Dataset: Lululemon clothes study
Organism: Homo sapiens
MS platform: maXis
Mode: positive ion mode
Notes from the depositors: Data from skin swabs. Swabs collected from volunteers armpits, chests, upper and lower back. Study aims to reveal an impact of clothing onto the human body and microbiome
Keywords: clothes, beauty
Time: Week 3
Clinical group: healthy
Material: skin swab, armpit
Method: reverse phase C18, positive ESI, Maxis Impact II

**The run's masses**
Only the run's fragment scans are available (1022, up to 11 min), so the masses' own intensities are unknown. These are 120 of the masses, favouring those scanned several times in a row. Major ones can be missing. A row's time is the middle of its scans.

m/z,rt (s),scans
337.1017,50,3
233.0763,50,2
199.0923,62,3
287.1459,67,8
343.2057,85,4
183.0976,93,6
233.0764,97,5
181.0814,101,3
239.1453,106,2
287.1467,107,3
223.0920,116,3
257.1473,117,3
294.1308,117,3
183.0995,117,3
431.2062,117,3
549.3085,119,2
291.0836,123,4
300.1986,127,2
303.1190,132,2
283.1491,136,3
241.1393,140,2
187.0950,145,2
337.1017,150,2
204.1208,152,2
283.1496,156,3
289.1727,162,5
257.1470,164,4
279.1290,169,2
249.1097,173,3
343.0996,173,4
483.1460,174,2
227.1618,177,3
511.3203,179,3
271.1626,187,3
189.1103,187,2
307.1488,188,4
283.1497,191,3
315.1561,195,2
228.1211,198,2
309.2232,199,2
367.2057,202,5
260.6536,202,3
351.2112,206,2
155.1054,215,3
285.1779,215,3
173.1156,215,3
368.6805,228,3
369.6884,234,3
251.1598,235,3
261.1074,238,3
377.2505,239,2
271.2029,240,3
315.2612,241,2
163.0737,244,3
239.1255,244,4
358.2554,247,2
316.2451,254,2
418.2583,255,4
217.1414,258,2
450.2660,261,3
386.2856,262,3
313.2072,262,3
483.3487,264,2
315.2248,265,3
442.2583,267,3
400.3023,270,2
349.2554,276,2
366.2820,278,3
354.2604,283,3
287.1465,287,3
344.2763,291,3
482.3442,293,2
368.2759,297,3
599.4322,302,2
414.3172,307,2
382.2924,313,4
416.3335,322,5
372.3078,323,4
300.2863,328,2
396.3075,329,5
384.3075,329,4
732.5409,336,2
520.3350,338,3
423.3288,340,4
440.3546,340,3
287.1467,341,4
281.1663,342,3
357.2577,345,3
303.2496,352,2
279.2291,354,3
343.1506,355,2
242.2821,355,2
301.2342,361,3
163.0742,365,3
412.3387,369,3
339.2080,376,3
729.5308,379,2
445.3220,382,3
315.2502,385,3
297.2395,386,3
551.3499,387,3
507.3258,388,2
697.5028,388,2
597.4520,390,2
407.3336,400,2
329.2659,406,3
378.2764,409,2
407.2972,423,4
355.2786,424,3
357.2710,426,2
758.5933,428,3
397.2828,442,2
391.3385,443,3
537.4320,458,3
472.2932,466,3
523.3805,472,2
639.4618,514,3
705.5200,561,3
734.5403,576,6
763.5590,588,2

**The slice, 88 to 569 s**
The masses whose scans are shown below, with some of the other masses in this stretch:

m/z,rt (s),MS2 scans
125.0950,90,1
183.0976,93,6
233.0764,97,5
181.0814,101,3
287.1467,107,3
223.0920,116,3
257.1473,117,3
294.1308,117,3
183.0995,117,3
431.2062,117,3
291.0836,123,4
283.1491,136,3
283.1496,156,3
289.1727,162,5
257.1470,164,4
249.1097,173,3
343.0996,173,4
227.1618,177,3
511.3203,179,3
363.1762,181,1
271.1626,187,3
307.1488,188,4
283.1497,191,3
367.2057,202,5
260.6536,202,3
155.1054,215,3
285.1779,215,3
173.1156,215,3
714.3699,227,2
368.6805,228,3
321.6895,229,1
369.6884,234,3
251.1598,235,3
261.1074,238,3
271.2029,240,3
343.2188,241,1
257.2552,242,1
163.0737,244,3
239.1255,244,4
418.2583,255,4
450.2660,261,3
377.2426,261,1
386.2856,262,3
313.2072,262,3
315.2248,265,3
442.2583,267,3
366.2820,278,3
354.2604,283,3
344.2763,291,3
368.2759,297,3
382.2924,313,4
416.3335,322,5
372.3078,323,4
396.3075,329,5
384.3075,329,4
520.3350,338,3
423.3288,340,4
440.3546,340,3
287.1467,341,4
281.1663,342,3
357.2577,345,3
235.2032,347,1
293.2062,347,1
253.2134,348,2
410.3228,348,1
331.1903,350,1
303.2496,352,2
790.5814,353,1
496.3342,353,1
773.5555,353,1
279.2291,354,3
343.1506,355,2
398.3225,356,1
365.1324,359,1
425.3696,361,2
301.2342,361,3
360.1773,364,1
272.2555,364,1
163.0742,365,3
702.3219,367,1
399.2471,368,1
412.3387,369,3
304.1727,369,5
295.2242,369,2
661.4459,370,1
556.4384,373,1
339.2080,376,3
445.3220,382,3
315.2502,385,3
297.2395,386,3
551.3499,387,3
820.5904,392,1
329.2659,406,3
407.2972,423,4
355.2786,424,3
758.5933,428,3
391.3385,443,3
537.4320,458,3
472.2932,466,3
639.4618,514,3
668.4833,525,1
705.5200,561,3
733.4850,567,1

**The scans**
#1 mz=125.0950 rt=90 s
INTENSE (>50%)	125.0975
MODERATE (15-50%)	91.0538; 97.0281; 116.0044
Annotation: Composition C8H13O+; not identified further. A better scan would help confirm this.

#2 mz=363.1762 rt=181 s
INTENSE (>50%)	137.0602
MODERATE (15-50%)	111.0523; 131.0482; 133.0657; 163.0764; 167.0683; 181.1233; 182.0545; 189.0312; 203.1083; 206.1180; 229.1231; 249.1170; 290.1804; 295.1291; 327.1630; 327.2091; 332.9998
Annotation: Composition C20H27O6+; not identified further. A better scan would help confirm this. Much of the strong signal is not assigned to this ion.

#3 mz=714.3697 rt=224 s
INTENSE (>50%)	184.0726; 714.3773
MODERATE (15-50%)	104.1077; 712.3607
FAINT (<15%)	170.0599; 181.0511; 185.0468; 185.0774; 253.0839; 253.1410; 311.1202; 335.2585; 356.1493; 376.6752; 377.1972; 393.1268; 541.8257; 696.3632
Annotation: Precursor loses H2O to 696.3632. Small ions: 104.1077 C5H14NO+. Candidate ion formulas, none certain: C35H56NO14+ 0.21. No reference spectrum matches.

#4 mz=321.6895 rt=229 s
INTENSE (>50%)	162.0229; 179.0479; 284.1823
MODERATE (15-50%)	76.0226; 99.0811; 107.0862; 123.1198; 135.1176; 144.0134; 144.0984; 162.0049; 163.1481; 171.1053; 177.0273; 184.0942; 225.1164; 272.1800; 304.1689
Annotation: Small ions: 107.0862 C8H11+. No confident formula. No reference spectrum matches.

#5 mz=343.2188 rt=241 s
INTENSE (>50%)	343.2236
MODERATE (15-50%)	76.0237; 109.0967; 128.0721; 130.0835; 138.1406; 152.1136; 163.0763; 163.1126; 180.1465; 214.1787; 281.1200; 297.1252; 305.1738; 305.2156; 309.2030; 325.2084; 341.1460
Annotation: Best ion formula, uncertain: C17H31N2O5+. A better scan would help confirm this.

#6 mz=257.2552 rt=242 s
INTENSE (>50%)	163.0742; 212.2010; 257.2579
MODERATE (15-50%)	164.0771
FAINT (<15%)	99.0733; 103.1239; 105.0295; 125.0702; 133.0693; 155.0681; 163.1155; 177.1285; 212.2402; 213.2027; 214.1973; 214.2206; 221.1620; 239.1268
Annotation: Best ion formula, uncertain: C15H33N2O+. A better scan would help confirm this.

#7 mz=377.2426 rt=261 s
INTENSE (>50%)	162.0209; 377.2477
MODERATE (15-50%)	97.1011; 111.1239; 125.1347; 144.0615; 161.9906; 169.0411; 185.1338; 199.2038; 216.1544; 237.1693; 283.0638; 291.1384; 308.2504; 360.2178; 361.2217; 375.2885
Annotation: Precursor loses NH3 to 360.2178. Small ions: 97.1011 C7H13+. No confident formula. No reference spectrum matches.

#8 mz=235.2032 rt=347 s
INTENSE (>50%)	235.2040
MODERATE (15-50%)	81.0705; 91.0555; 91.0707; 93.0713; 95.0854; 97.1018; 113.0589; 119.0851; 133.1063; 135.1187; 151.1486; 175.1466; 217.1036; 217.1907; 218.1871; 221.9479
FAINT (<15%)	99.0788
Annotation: Best ion formula, uncertain: C16H27O+. A better scan would help confirm this.
Ranked candidates for C16H26O [M+H]+:
  CC1(C)CCCC2(C)C1CCC1(C)OC=CC12: 0.08
  C=C1CC2C(C)(CCC3C(C)CCCC32C)O1: 0.04
  none of these: 0.88
Assigned peaks:
  235.2040 precursor
  175.1466 C13H19+ (loss of C3H8O)
  151.1486 C11H19+ (loss of C5H8O)
  135.1187 C10H15+
  119.0851 C9H11+
  99.0788 C6H11O+
  97.1018 C7H13+
  95.0854 C7H11+
  93.0713 C7H9+
  91.0555 C7H7+
  81.0705 C6H9+

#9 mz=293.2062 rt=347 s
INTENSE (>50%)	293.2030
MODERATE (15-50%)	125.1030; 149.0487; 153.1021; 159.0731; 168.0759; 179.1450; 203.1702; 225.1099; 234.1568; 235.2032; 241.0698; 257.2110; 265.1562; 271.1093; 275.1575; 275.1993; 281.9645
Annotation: Candidate ion formulas, none certain: C13H29N2O5+ 0.41. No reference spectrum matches.

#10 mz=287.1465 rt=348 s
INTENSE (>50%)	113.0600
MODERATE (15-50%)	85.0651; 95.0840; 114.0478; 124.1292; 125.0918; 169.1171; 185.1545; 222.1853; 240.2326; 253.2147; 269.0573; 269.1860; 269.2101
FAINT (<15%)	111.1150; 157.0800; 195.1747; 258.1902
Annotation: Precursor loses C6H10O5 to 125.0918, C6H8O6 to 111.1150. No confident formula. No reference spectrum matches.

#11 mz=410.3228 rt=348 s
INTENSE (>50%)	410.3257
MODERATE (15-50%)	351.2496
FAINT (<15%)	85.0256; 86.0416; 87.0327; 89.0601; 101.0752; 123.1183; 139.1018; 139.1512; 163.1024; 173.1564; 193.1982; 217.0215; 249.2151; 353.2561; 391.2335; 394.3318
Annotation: Likely formula C24H43NO4 ([M+H]+, ion C24H44NO4+). A better scan would help confirm this.
Assigned peaks:
  410.3257 precursor
  351.2496 C21H35O4+ (loss of C3H9N)
  123.1183 C9H15+

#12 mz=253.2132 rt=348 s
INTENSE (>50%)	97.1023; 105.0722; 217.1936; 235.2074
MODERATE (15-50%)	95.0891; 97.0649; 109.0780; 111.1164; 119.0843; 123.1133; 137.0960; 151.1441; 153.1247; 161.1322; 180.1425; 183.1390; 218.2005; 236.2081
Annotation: Composition C16H29O2+; not identified further. A better scan would help confirm this. Much of the strong signal is not assigned to this ion.

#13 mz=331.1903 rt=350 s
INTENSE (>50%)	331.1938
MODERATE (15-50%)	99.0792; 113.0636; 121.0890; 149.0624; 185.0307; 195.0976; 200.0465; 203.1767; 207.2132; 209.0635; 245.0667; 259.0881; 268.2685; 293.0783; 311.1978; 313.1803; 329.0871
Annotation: Best ion formula, uncertain: C20H27O4+. A better scan would help confirm this. Much of the strong signal is not assigned to this ion.

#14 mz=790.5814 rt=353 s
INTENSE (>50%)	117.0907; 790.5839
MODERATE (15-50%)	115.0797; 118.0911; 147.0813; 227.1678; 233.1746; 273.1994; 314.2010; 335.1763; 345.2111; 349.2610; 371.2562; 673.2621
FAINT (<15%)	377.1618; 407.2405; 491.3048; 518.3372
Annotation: Best ion formula, uncertain: C39H84NO14+. This ion alone may not settle the call.
Assigned peaks:
  790.5839 precursor
  371.2562 C24H35O3+
  233.1746 C12H25O4+
  147.0813 C10H11O+
  117.0907 C6H13O2+

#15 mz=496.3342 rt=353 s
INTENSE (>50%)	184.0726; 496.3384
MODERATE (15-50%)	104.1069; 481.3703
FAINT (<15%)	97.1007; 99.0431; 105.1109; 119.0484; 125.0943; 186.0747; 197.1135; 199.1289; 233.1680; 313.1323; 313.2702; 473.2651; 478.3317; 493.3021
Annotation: Composition C24H51NO7P+; not identified further. A better scan would help confirm this.
Assigned peaks:
  496.3384 precursor
  478.3317 C24H49NO6P+ (loss of H2O)
  313.2702 C19H37O3+
  184.0726 C5H15NO4P+
  125.0943 C8H13O+
  119.0484 C8H7O+
  104.1069 C5H14NO+
  99.0431 C5H7O2+
  97.1007 C7H13+

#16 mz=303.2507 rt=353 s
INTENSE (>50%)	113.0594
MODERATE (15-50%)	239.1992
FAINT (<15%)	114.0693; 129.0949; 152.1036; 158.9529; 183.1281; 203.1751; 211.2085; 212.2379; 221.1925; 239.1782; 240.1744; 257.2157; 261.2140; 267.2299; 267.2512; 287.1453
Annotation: Best ion formula, uncertain: C17H35O4+. A better scan would help confirm this.
Assigned peaks:
  267.2299 C17H31O2+ (loss of 2 H2O)
  239.1992 C15H27O2+
  221.1925 C15H25O+
  113.0594 C6H9O2+

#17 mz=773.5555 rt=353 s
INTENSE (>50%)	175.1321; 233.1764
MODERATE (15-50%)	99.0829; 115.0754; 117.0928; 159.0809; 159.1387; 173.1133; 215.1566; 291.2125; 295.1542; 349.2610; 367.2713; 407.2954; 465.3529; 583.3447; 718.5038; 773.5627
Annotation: Tentatively CC(O)COC(C)COC(C)COC(C)COC(C)COC(C)COC(C)COC(C)COC(C)COC(C)COC(C)COC(C)COC(C)CO (C39H80O14, [M+H]+). A better scan would help confirm this.
Ranked candidates for C39H80O14 [M+H]+:
  CC(O)COC(C)COC(C)COC(C)COC(C)COC(C)COC(C)COC(C)COC(C)COC(C)COC(C)COC(C)COC(C)CO: 0.58
  none of these: 0.42
Assigned peaks:
  773.5627 precursor
  407.2954 C28H39O2+
  367.2713 C18H39O7+
  349.2610 C18H37O6+
  295.1542 C16H23O5+
  291.2125 C22H27+
  233.1764 C12H25O4+
  175.1321 C9H19O3+
  159.1387 C9H19O2+
  159.0809 C11H11O+
  117.0928 C6H13O2+
  115.0754 C6H11O2+

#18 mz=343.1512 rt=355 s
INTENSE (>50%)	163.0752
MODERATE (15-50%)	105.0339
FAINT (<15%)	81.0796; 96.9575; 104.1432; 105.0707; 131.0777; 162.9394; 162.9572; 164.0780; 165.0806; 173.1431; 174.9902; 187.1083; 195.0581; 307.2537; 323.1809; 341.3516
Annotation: [M+H]+ of C20H22O5; probably Di(propylene glycol) dibenzoate, CC(COCC(C)OC(=O)c1ccccc1)OC(=O)c1ccccc1 or a near isomer. A better scan would help confirm this.
Ranked candidates for C20H22O5 [M+H]+:
  Di(propylene glycol) dibenzoate, CC(COCC(C)OC(=O)c1ccccc1)OC(=O)c1ccccc1: 0.47
  2-(2-benzoyloxypropoxy)propyl benzoate, CC(COC(=O)c1ccccc1)OCC(C)OC(=O)c1ccccc1: 0.07
  3-(3-benzoyloxypropoxy)propyl benzoate, O=C(OCCCOCCCOC(=O)c1ccccc1)c1ccccc1: 0.07
  none of these: 0.39
Assigned peaks:
  163.0752 C10H11O2+
  105.0339 C7H5O+

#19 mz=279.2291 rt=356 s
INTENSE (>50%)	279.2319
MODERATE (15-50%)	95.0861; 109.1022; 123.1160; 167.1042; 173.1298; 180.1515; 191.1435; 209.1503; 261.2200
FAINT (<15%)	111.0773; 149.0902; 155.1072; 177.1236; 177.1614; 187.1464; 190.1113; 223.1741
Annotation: Composition C18H31O2+; not identified further. A better scan would help confirm this.

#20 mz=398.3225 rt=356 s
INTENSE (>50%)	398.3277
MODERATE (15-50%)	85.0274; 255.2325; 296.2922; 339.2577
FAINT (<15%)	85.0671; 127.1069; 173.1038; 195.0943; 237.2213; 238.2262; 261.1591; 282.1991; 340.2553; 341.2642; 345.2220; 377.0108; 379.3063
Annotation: Best ion formula, uncertain: C23H44NO4+. A better scan would help confirm this.

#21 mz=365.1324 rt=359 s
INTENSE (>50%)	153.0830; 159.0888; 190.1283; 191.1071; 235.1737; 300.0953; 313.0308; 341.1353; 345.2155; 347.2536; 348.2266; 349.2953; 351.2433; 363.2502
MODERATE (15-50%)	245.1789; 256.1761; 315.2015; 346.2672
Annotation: Elutes with scan 18, and the two masses fit one molecule, C20H22O5, as [M+H]+ there and [M+Na]+ here. That would make the ion C20H22NaO5+.

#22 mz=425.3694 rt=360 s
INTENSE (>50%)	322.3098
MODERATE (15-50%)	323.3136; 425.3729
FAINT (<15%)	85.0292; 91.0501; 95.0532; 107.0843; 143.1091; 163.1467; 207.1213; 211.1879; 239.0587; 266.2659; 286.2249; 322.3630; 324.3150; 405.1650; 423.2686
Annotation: Tentatively CCCCCCCCC=CCCCCCCCC(=O)NCCC[N+](C)(C)CC(=O)[O-] or a related isomer (C25H48N2O3, [M+H]+).
Assigned peaks:
  425.3729 precursor
  322.3098 C21H40NO+

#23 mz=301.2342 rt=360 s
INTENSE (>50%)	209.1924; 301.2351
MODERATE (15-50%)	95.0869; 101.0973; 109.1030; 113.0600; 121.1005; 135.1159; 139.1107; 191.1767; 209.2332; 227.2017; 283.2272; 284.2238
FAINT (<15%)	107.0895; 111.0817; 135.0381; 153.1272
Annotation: Best ion formula, uncertain: C17H33O4+. A better scan would help confirm this.
Assigned peaks:
  301.2351 precursor
  283.2272 C17H31O3+ (loss of H2O)
  227.2017 C14H27O2+ (loss of C3H6O2)
  209.1924 C14H25O+ (loss of C3H8O3)
  153.1272 C10H17O+
  139.1107 C9H15O+
  135.1159 C10H15+
  121.1005 C9H13+
  113.0600 C6H9O2+
  111.0817 C7H11O+
  109.1030 C8H13+
  101.0973 C6H13O+
  95.0869 C7H11+

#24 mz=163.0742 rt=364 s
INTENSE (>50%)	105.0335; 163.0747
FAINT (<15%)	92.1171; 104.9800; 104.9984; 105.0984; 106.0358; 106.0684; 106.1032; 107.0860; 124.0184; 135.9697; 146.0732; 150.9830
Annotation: Best ion formula, uncertain: C10H11O2+.
Ranked candidates for C10H10O2 [M+H]+:
  Benzoylacetone, CC(=O)CC(=O)c1ccccc1: 0.14
  Allyl benzoate, C=CCOC(=O)c1ccccc1: 0.09
  cyclopropyl benzoate, O=C(OC1CC1)c1ccccc1: 0.03
  none of these: 0.74
Assigned peaks:
  163.0747 precursor
  105.0335 C7H5O+ (loss of C3H6O)

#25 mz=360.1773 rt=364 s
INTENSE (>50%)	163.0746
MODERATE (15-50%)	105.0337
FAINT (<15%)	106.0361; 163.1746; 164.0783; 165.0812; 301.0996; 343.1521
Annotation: Tentatively Di(propylene glycol) dibenzoate, CC(COCC(C)OC(=O)c1ccccc1)OC(=O)c1ccccc1 (C20H22O5, [M+NH4]+). Likely class: Benzene and substituted derivatives.
Ranked candidates for C20H22O5 [M+NH4]+:
  Di(propylene glycol) dibenzoate, CC(COCC(C)OC(=O)c1ccccc1)OC(=O)c1ccccc1: 0.63
  2-(2-benzoyloxypropoxy)propyl benzoate, CC(COC(=O)c1ccccc1)OCC(C)OC(=O)c1ccccc1: 0.14
  2-(1-benzoyloxypropan-2-yloxy)propyl benzoate, CC(COC(=O)c1ccccc1)OC(C)COC(=O)c1ccccc1: 0.06
  3-(3-benzoyloxypropoxy)propyl benzoate, O=C(OCCCOCCCOC(=O)c1ccccc1)c1ccccc1: 0.04
  none of these: 0.13
Assigned peaks:
  163.0746 C10H11O2+
  105.0337 C7H5O+

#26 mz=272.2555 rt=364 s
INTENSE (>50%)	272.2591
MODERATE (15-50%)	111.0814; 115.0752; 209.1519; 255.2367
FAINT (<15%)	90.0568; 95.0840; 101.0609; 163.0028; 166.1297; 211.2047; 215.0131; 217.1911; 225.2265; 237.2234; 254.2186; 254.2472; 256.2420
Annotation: Composition C16H34NO2+; not identified further. A better scan would help confirm this.
Ranked candidates for C16H33NO2 [M+H]+:
  Myristoyl Ethanolamide, CCCCCCCCCCCCCC(=O)NCCO: 0.15
  N-(3-hydroxypropyl)tridecanamide, CCCCCCCCCCCCC(=O)NCCCO: 0.06
  none of these: 0.79
Assigned peaks:
  272.2591 precursor
  254.2472 C16H32NO+ (loss of H2O)
  237.2234 C16H29O+ (loss of H2O + NH3)
  211.2047 C14H27O+ (loss of C2H7NO)
  115.0752 C6H11O2+
  111.0814 C7H11O+
  101.0609 C5H9O2+
  95.0840 C7H11+
  90.0568 C3H8NO2+

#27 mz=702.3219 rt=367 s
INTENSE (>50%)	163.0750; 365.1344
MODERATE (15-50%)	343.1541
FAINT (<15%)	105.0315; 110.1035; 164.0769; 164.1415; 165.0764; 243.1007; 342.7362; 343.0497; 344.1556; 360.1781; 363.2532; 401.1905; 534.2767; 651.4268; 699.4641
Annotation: Comes out with scan 25, and the two masses fit one molecule, C20H22O5, as [M+NH4]+ there and [2M+NH4]+ here. So this ion is probably C40H48NO10+.
Assigned peaks:
  343.1541 C20H23O5+
  163.0750 C10H11O2+

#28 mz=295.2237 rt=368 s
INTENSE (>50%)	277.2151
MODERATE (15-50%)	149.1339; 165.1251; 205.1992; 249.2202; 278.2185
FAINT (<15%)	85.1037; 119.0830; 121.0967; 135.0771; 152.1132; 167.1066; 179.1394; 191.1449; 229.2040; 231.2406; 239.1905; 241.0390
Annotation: Best ion formula, uncertain: C18H31O3+. Much of the strong signal is not assigned to this ion.

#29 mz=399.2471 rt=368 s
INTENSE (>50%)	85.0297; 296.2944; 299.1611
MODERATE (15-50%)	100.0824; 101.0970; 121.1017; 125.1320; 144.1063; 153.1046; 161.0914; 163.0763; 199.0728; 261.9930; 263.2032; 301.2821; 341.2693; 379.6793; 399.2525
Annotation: Best ion formula, uncertain: C18H40O7P+. A better scan would help confirm this.

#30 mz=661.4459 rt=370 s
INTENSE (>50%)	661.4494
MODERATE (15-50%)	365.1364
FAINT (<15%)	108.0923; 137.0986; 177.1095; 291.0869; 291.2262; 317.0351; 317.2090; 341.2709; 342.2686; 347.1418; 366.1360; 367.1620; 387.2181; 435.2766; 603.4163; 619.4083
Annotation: Best ion formula, uncertain: C33H66NaO11+. This ion alone may not settle the call.

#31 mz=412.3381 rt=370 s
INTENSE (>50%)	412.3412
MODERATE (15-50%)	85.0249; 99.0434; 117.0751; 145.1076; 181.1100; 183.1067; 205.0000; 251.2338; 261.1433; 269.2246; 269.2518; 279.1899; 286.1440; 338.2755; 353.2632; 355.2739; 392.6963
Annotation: Best ion formula, uncertain: C24H46NO4+. A better scan would help confirm this. Much of the strong signal is not assigned to this ion.

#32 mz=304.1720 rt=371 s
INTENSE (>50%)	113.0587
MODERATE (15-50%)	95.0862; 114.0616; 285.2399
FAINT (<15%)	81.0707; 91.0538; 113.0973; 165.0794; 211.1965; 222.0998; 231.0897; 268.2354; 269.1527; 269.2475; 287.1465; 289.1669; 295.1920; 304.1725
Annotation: Likely formula C14H22O6 ([M+NH4]+, ion C14H26NO6+). A better scan would help confirm this.
Ranked candidates for C14H22O6 [M+NH4]+:
  C=C(C)C(=O)OCCOCCOCCOC(=O)C(=C)C: 0.45
  CC=CC(=O)OCCOCCOCCOC(=O)C=CC: 0.04
  none of these: 0.51
Assigned peaks:
  304.1725 precursor
  287.1465 C14H23O6+ (loss of NH3)
  222.0998 C8H16NO6+ (loss of C6H10)
  113.0973 C7H13O+
  113.0587 C6H9O2+
  95.0862 C7H11+
  91.0538 C7H7+
  81.0707 C6H9+

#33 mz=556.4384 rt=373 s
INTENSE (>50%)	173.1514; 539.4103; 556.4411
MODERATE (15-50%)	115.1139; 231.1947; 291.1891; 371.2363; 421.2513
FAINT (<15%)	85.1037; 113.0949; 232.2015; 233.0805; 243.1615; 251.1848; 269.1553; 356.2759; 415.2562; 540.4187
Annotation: Composition C28H62NO9+; not identified further. A better scan would help confirm this.

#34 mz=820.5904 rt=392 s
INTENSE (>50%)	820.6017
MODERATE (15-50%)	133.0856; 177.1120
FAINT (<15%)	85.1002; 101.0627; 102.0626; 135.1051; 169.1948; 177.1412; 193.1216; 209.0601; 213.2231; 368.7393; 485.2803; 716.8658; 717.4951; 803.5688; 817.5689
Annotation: Precursor loses NH3 to 803.5688. Small ions: 169.1948 C12H25+, 85.1002 C6H13+. No confident formula. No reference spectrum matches.

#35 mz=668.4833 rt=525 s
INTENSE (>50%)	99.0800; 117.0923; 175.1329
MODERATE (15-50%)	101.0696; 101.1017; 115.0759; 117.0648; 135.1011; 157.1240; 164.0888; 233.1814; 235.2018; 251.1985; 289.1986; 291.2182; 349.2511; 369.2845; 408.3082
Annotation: Small ions: 157.1240 C9H17O2+, 135.1011 C6H15O3+, 101.0696 C4H9N2O+. No confident formula. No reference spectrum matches.

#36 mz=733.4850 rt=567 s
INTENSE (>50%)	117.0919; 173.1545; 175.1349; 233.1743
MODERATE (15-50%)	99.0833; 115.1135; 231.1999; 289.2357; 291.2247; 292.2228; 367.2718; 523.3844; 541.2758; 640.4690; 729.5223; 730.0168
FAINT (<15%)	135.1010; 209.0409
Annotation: Small ions: 135.1010 C6H15O3+, 115.1135 C7H15O+. No confident formula. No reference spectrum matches.

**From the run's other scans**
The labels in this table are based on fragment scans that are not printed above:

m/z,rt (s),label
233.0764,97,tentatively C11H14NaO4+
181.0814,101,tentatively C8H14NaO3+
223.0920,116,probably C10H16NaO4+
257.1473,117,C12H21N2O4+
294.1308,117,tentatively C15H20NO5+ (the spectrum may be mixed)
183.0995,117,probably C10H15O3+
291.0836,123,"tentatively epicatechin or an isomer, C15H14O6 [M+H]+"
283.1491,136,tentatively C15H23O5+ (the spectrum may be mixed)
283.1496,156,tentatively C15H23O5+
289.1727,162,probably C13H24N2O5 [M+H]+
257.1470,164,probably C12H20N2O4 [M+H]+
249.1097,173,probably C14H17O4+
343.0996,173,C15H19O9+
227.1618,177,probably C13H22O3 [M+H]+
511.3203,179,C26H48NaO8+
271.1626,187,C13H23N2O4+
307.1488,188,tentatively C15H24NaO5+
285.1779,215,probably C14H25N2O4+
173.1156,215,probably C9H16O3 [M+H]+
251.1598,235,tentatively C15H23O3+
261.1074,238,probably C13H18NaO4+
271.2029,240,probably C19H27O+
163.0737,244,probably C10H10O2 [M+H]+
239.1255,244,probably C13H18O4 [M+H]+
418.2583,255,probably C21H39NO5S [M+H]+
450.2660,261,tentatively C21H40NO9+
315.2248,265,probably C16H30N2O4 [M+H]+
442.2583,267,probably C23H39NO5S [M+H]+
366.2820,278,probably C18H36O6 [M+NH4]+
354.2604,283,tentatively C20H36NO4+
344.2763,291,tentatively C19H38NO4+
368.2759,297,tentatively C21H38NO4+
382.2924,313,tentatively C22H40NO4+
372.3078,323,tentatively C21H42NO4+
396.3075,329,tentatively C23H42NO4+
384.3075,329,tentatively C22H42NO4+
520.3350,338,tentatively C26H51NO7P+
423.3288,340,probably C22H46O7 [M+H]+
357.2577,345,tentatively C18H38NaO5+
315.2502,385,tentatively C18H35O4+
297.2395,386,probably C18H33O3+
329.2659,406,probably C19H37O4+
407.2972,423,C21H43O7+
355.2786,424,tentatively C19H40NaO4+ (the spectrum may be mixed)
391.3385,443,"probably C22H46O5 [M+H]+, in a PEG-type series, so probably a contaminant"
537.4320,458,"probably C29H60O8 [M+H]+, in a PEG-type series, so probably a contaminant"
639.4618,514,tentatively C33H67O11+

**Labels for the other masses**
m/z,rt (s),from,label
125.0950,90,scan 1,probably C8H13O+
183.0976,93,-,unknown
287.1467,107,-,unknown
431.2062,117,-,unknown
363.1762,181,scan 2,probably C20H27O6+ (the spectrum may be mixed)
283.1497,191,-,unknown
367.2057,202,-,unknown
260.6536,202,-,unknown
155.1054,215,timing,probably [M+H-H2O]+ of the molecule that gives 173.1156 (C9H16O3)
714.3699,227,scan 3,unknown
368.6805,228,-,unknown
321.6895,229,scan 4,unknown
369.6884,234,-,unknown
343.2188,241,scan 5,tentatively C17H31N2O5+
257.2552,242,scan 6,tentatively C15H33N2O+
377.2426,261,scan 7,unknown
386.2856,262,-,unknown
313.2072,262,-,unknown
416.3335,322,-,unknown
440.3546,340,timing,probably [M+NH4]+ of the molecule that gives 423.3288 (C22H46O7)
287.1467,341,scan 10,unknown
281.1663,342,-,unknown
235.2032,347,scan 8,tentatively C16H27O+
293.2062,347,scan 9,unknown
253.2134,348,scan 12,probably C16H29O2+ (the spectrum may be mixed)
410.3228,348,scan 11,probably C24H43NO4 [M+H]+
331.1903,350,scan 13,tentatively C20H27O4+ (the spectrum may be mixed)
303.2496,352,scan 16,tentatively C17H35O4+
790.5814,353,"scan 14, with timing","probably [M+NH4]+ of the molecule that gives 773.5555 (C39H80O14), usually a lab contaminant"
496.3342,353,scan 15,probably C24H51NO7P+
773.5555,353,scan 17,"tentatively CC(O)COC(C)COC(C)COC(C)COC(C)COC(C)COC(C)COC(C)COC(C)COC(C)COC(C)COC(C)COC(C)CO, C39H80O14 [M+H]+, usually a lab contaminant"
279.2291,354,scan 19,probably C18H31O2+
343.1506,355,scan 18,"likely Di(propylene glycol) dibenzoate or an isomer, C20H22O5 [M+H]+, usually a lab contaminant"
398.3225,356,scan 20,tentatively C23H44NO4+
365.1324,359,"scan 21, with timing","probably [M+Na]+ of the molecule that gives 343.1506 (likely Di(propylene glycol) dibenzoate or an isomer), usually a lab contaminant"
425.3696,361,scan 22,"tentatively CCCCCCCCC=CCCCCCCCC(=O)NCCC[N+](C)(C)CC(=O)[O-] or an isomer, C25H48N2O3 [M+H]+, usually a lab contaminant"
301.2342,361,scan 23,tentatively C17H33O4+
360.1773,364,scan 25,"tentatively Di(propylene glycol) dibenzoate, C20H22O5 [M+NH4]+, usually a lab contaminant"
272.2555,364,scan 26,probably C16H34NO2+
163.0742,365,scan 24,tentatively C10H11O2+
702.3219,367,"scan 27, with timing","probably [2M+NH4]+ of the molecule that gives 360.1773 (tentatively Di(propylene glycol) dibenzoate), usually a lab contaminant"
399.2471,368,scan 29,tentatively C18H40O7P+
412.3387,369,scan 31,tentatively C24H46NO4+ (the spectrum may be mixed)
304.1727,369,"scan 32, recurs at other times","probably C14H22O6 [M+NH4]+ (perhaps background, or a peak's tail)"
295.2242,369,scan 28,tentatively C18H31O3+ (the spectrum may be mixed)
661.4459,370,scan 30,tentatively C33H66NaO11+
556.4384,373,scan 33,probably C28H62NO9+
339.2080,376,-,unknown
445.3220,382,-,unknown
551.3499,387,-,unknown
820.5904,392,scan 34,unknown
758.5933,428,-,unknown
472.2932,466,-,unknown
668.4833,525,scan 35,unknown
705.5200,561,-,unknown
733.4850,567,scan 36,unknown

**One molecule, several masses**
- At 215 s, 2 masses probably come from one molecule, C9H16O3: 173.1156 [M+H]+ and 155.1054 [M+H-H2O]+.
- At 340 s, 2 masses probably come from one molecule, C22H46O7: 423.3288 [M+H]+ and 440.3546 [M+NH4]+.
- At 353 s, 2 masses probably come from one molecule, tentatively CC(O)COC(C)COC(C)COC(C)COC(C)COC(C)COC(C)COC(C)COC(C)COC(C)COC(C)COC(C)COC(C)CO (C39H80O14), usually a lab contaminant: 773.5555 [M+H]+ and 790.5814 [M+NH4]+.
- At 355 s, 2 masses probably come from one molecule, likely Di(propylene glycol) dibenzoate or an isomer (C20H22O5), usually a lab contaminant: 343.1506 [M+H]+ and 365.1324 [M+Na]+.
- At 364 s, 2 masses probably come from one molecule, tentatively Di(propylene glycol) dibenzoate (C20H22O5), usually a lab contaminant: 360.1773 [M+NH4]+ and 702.3219 [2M+NH4]+.